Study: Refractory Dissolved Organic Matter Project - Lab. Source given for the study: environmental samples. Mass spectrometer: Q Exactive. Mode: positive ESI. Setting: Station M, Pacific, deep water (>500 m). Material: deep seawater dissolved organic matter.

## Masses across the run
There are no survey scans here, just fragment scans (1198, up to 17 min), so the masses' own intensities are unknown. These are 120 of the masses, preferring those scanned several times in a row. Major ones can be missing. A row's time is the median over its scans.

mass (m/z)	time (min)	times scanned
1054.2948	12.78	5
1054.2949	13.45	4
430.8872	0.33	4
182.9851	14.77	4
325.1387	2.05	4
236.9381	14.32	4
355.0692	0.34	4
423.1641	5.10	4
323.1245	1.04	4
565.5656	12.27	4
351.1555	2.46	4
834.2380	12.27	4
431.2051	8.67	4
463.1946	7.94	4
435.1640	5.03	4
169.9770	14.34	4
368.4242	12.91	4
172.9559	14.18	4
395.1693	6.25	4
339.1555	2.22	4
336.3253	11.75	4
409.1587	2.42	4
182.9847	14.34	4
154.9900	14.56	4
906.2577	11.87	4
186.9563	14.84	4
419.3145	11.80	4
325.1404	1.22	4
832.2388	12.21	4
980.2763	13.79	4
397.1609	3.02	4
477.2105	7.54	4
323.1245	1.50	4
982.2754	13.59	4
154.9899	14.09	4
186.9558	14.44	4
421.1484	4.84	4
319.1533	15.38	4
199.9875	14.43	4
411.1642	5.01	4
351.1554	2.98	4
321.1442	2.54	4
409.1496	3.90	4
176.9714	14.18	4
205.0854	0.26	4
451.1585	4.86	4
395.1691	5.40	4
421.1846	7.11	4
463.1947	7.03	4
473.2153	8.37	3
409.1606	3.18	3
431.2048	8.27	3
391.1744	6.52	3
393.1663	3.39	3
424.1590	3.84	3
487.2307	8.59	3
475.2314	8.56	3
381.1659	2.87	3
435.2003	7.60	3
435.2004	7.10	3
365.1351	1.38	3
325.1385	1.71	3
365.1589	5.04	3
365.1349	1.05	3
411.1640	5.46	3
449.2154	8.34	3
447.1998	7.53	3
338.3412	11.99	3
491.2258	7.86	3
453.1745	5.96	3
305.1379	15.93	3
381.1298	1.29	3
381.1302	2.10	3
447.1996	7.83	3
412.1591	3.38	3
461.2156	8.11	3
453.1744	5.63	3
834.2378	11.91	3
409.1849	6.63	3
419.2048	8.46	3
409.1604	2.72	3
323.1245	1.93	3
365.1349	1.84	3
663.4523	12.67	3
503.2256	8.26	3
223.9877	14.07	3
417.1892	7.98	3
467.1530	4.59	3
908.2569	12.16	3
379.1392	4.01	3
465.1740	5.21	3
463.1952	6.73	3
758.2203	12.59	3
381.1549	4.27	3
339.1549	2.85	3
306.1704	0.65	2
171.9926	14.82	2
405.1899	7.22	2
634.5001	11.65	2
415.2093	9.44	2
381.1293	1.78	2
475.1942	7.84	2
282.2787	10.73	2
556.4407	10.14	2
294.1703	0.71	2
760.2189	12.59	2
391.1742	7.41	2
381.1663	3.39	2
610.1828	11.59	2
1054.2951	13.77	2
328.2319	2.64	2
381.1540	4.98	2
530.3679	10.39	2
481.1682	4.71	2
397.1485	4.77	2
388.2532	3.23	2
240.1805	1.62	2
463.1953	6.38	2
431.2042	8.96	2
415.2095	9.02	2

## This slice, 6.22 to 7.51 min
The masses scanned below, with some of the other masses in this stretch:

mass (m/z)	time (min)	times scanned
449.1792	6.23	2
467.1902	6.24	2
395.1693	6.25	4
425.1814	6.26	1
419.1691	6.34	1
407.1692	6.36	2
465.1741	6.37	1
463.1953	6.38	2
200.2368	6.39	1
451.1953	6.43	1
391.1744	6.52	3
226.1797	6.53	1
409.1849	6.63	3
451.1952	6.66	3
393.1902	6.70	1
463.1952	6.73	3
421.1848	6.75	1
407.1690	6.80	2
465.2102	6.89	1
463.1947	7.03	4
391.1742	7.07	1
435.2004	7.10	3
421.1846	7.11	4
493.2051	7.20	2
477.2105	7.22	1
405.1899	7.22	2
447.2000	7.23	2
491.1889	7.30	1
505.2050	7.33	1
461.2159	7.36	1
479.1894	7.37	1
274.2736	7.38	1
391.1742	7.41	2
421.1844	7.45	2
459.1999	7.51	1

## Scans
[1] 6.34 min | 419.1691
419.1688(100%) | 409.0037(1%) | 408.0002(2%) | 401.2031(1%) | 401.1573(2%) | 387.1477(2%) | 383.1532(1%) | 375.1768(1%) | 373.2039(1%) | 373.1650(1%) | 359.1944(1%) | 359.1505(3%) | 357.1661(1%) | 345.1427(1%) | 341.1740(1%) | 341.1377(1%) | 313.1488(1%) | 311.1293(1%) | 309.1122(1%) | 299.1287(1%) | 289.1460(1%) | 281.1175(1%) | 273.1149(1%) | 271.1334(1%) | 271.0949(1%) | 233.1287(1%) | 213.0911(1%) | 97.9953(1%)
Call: Likely formula C22H26O8 ([M+H]+, ion C22H27O8+).

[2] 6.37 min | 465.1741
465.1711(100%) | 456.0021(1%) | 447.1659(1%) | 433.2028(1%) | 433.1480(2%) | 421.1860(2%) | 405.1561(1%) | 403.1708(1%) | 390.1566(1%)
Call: Best ion formula, uncertain: C23H29O10+. This scan alone may not settle the call.

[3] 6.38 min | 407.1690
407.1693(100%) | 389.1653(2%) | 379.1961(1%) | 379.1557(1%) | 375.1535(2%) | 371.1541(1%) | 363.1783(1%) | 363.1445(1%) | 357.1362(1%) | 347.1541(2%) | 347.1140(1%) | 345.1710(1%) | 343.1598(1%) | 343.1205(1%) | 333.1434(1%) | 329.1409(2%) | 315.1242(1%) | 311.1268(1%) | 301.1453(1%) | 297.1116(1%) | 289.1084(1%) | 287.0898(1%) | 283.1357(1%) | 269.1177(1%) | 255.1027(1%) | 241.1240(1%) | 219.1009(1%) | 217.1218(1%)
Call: Ion formula C21H27O8+; adduct and structure open. This scan alone may not settle the call.

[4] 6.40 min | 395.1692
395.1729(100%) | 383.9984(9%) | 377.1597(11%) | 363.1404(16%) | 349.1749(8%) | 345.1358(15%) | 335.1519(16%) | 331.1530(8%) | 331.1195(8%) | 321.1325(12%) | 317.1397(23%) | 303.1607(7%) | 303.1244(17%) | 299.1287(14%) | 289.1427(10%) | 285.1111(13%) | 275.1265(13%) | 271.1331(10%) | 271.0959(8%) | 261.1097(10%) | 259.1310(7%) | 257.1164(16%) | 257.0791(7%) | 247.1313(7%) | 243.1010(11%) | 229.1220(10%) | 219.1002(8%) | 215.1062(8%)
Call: Precursor loses CH2O2 + H2O to 331.1530, C6H12O6 to 215.1062.

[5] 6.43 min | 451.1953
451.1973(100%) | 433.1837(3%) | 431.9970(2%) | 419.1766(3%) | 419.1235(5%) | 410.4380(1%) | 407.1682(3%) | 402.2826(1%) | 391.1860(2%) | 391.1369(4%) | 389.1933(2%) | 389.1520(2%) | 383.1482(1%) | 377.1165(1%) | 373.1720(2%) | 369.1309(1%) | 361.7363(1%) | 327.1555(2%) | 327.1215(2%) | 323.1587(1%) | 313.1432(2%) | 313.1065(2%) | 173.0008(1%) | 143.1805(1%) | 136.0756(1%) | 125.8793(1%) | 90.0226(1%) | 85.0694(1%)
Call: Best ion formula, uncertain: C23H31O9+. This scan alone may not settle the call.

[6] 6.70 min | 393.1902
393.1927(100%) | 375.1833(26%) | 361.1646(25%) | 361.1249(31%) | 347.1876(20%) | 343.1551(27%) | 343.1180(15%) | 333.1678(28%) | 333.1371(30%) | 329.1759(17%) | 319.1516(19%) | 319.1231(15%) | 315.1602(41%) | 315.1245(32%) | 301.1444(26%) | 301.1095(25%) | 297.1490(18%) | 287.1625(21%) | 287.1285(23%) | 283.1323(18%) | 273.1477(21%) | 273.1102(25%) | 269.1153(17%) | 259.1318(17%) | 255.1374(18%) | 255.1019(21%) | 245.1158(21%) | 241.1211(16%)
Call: Ion formula C21H29O7+; adduct and structure open. This scan alone may not settle the call.

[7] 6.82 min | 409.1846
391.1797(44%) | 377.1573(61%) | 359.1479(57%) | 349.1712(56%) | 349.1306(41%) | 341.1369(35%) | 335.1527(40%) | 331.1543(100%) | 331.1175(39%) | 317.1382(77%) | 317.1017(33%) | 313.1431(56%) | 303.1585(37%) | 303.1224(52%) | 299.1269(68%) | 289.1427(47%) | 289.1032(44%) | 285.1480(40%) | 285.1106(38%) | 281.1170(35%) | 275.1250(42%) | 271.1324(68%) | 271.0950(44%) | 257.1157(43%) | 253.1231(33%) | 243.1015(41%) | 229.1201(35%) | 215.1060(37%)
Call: Likely formula C21H28O8 ([M+H]+, ion C21H29O8+). (p = 0.92).
Peak formulas, by exact mass:
  m/z 215.1060 C14H15O2+
  m/z 243.1015 C15H15O3+
  m/z 257.1157 C16H17O3+
  m/z 271.1324 C17H19O3+
  m/z 281.1170 C18H17O3+
  m/z 285.1480 C18H21O3+
  m/z 289.1427 C17H21O4+
  m/z 299.1269 C18H19O4+
  m/z 303.1224 C17H19O5+
  m/z 303.1585 C18H23O4+
  m/z 313.1431 C19H21O4+
  m/z 341.1369 C20H21O5+
  m/z 359.1479 C20H23O6+
  m/z 377.1573 C20H25O7+ (CH4O lost)

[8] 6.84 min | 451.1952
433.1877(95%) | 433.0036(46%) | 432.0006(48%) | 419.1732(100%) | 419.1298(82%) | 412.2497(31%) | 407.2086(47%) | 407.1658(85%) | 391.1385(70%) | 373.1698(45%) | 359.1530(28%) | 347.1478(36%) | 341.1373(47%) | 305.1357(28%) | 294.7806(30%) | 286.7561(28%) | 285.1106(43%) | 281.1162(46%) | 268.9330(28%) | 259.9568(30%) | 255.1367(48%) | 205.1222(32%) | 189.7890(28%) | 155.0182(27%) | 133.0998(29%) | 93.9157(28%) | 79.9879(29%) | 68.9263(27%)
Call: Precursor loses C6H10O4 to 305.1357.

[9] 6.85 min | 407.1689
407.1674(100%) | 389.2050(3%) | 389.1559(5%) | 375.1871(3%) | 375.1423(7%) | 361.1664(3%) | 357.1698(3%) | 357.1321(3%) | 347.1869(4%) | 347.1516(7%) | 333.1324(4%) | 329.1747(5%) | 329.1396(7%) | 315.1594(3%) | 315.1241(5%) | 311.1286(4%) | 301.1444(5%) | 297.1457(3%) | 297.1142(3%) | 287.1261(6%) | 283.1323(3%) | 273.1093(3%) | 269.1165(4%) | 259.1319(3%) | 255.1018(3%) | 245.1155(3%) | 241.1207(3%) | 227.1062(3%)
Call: Ion formula C21H27O8+; adduct and structure open. This scan alone may not settle the call.

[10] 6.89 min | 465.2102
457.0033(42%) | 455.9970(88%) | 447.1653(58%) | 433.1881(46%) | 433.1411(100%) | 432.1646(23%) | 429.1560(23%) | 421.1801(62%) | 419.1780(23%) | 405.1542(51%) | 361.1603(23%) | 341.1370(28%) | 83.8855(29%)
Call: Best ion formula, uncertain: C24H33O9+. This scan alone may not settle the call.

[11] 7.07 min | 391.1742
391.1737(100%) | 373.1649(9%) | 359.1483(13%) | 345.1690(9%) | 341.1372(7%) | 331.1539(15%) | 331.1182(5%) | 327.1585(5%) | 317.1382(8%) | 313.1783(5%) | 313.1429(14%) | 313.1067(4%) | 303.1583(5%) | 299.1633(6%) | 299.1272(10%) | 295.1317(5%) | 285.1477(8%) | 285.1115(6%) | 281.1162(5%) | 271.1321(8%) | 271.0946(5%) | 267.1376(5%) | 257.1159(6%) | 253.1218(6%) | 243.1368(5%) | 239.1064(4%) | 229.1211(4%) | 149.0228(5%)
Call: Likely formula C21H26O7 ([M+H]+, ion C21H27O7+). (p = 0.92).
Peak formulas, by exact mass:
  m/z 149.0228 C8H5O3+
  m/z 229.1211 C15H17O2+
  m/z 239.1064 C16H15O2+
  m/z 243.1368 C16H19O2+
  m/z 253.1218 C17H17O2+
  m/z 257.1159 C16H17O3+
  m/z 267.1376 C18H19O2+
  m/z 271.0946 C16H15O4+
  m/z 271.1321 C17H19O3+
  m/z 281.1162 C18H17O3+
  m/z 285.1115 C17H17O4+
  m/z 285.1477 C18H21O3+
  m/z 295.1317 C19H19O3+
  m/z 299.1272 C18H19O4+ (C3H8O3 lost)
  m/z 299.1633 C19H23O3+ (C2H4O4 lost)
  m/z 303.1583 C18H23O4+ (C3H4O3 lost)
  m/z 313.1067 C18H17O5+
  m/z 313.1429 C19H21O4+ (C2H6O3 lost)
  m/z 313.1783 C20H25O3+ (CH2O4 lost)
  m/z 327.1585 C20H23O4+ (CH2O2 + H2O lost)
  m/z 341.1372 C20H21O5+
  m/z 345.1690 C20H25O5+ (CH2O2 lost)
  m/z 359.1483 C20H23O6+ (CH4O lost)
  m/z 391.1737 precursor

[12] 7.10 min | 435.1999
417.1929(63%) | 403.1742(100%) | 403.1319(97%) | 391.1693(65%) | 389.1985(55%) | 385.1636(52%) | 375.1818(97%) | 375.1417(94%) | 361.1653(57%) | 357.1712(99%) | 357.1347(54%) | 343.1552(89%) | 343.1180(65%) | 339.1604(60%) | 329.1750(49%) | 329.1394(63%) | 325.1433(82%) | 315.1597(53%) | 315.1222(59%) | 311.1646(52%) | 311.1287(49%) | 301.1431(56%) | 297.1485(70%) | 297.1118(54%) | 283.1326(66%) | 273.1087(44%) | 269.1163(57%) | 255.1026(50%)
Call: Ion formula C23H31O8+; adduct and structure open. This scan alone may not settle the call.

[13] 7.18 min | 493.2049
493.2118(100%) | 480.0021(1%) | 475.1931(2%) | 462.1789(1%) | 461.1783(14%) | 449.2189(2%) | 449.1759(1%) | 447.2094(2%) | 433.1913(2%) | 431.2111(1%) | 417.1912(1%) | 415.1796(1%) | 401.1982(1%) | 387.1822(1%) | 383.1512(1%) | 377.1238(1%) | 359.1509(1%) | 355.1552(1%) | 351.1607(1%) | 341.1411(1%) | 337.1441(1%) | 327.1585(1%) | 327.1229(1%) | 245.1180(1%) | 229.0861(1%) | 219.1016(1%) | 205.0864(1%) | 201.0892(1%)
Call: Precursor loses H2O to 475.1931, CH4O to 461.1783.

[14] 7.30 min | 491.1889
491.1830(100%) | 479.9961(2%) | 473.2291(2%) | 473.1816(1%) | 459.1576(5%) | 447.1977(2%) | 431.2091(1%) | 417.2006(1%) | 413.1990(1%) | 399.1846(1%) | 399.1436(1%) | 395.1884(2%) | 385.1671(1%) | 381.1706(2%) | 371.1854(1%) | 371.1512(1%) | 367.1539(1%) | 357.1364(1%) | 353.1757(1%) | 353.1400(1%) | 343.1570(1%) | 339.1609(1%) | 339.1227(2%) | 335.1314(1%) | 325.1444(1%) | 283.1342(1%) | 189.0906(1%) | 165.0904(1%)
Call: Precursor loses CO2 to 447.1977. By mass alone: 165.0904 C10H13O2+.

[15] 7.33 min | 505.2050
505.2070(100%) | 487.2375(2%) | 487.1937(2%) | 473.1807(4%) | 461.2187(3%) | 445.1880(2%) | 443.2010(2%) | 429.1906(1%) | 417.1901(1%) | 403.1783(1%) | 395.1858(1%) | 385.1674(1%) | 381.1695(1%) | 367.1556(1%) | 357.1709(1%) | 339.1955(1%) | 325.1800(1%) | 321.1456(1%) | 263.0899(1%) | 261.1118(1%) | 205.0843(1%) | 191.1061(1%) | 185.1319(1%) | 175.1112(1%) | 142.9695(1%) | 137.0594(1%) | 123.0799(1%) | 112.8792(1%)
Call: Best ion formula, uncertain: C26H33O10+. This scan alone may not settle the call.

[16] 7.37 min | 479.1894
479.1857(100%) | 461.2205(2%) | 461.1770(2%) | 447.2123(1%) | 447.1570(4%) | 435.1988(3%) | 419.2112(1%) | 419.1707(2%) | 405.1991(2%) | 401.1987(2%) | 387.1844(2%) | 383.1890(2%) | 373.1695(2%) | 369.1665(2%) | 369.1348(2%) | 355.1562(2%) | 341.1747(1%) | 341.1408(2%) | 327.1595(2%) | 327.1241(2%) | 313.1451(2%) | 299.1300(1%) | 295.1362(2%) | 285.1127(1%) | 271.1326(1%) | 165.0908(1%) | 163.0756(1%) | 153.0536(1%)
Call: Precursor loses H2O to 461.1770, CO2 to 435.1988. By mass alone: 165.0908 C10H13O2+, 153.0536 C8H9O3+.

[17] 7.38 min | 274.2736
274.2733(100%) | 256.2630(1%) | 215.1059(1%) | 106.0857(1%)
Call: Ion formula C16H36NO2+; adduct and structure open. (p = 1.00).
Peak formulas, by exact mass:
  m/z 106.0857 C4H12NO2+
  m/z 256.2630 C16H34NO+ (H2O lost)
  m/z 274.2733 precursor

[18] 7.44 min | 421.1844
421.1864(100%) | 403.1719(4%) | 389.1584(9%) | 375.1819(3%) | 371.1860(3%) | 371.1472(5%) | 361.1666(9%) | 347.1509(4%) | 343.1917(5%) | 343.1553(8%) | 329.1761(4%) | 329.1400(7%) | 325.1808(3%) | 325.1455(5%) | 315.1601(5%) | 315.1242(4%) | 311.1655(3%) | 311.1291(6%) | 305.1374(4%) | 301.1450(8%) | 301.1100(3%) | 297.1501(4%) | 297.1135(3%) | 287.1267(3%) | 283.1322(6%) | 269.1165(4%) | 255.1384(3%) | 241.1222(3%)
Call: Ion formula C22H29O8+; adduct and structure open. This scan alone may not settle the call.

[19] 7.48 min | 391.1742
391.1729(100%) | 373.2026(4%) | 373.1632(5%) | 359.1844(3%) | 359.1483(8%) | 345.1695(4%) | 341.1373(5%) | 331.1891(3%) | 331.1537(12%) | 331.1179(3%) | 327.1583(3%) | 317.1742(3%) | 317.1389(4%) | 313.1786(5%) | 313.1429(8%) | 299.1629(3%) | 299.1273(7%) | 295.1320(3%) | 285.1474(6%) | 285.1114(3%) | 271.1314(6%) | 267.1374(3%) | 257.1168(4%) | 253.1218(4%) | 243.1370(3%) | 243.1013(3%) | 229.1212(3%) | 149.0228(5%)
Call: Likely formula C21H26O7 ([M+H]+, ion C21H27O7+). (p = 0.90).
Peak formulas, by exact mass:
  m/z 149.0228 C8H5O3+
  m/z 229.1212 C15H17O2+
  m/z 243.1013 C15H15O3+
  m/z 243.1370 C16H19O2+
  m/z 253.1218 C17H17O2+
  m/z 257.1168 C16H17O3+
  m/z 267.1374 C18H19O2+
  m/z 271.1314 C17H19O3+
  m/z 285.1114 C17H17O4+
  m/z 285.1474 C18H21O3+
  m/z 295.1320 C19H19O3+
  m/z 299.1273 C18H19O4+ (C3H8O3 lost)
  m/z 299.1629 C19H23O3+ (C2H4O4 lost)
  m/z 313.1429 C19H21O4+ (C2H6O3 lost)
  m/z 313.1786 C20H25O3+ (CH2O4 lost)
  m/z 317.1742 C19H25O4+ (C2H2O3 lost)
  m/z 327.1583 C20H23O4+ (CH2O2 + H2O lost)
  m/z 341.1373 C20H21O5+
  m/z 359.1483 C20H23O6+ (CH4O lost)
  m/z 373.1632 C21H25O6+ (H2O lost)
  m/z 391.1729 precursor

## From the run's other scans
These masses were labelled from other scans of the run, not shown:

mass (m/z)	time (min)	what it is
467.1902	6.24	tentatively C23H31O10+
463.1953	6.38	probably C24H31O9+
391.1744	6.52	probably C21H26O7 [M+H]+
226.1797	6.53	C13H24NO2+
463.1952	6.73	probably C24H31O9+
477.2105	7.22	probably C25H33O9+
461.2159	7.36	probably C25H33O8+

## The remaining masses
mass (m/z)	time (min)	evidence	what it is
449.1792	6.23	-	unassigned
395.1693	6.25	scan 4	unassigned
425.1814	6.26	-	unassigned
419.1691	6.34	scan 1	probably C22H26O8 [M+H]+
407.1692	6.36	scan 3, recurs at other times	probably C21H27O8+ (perhaps background, or a peak's tail)
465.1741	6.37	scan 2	tentatively C23H29O10+
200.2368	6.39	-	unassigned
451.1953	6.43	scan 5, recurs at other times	tentatively C23H31O9+ (perhaps background, or a peak's tail)
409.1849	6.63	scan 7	probably C21H28O8 [M+H]+
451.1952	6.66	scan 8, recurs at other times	unassigned (perhaps background, or a peak's tail)
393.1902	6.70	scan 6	probably C21H29O7+
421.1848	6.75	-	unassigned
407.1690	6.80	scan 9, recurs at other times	probably C21H27O8+ (perhaps background, or a peak's tail)
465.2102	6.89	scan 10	tentatively C24H33O9+
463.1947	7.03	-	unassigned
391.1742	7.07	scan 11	probably C21H26O7 [M+H]+
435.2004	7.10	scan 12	probably C23H31O8+
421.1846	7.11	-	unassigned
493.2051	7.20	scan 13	unassigned
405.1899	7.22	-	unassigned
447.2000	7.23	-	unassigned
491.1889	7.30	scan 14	unassigned
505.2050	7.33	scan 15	tentatively C26H33O10+
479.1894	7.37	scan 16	unassigned
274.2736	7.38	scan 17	C16H36NO2+
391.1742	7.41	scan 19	probably C21H26O7 [M+H]+
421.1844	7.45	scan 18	probably C22H29O8+
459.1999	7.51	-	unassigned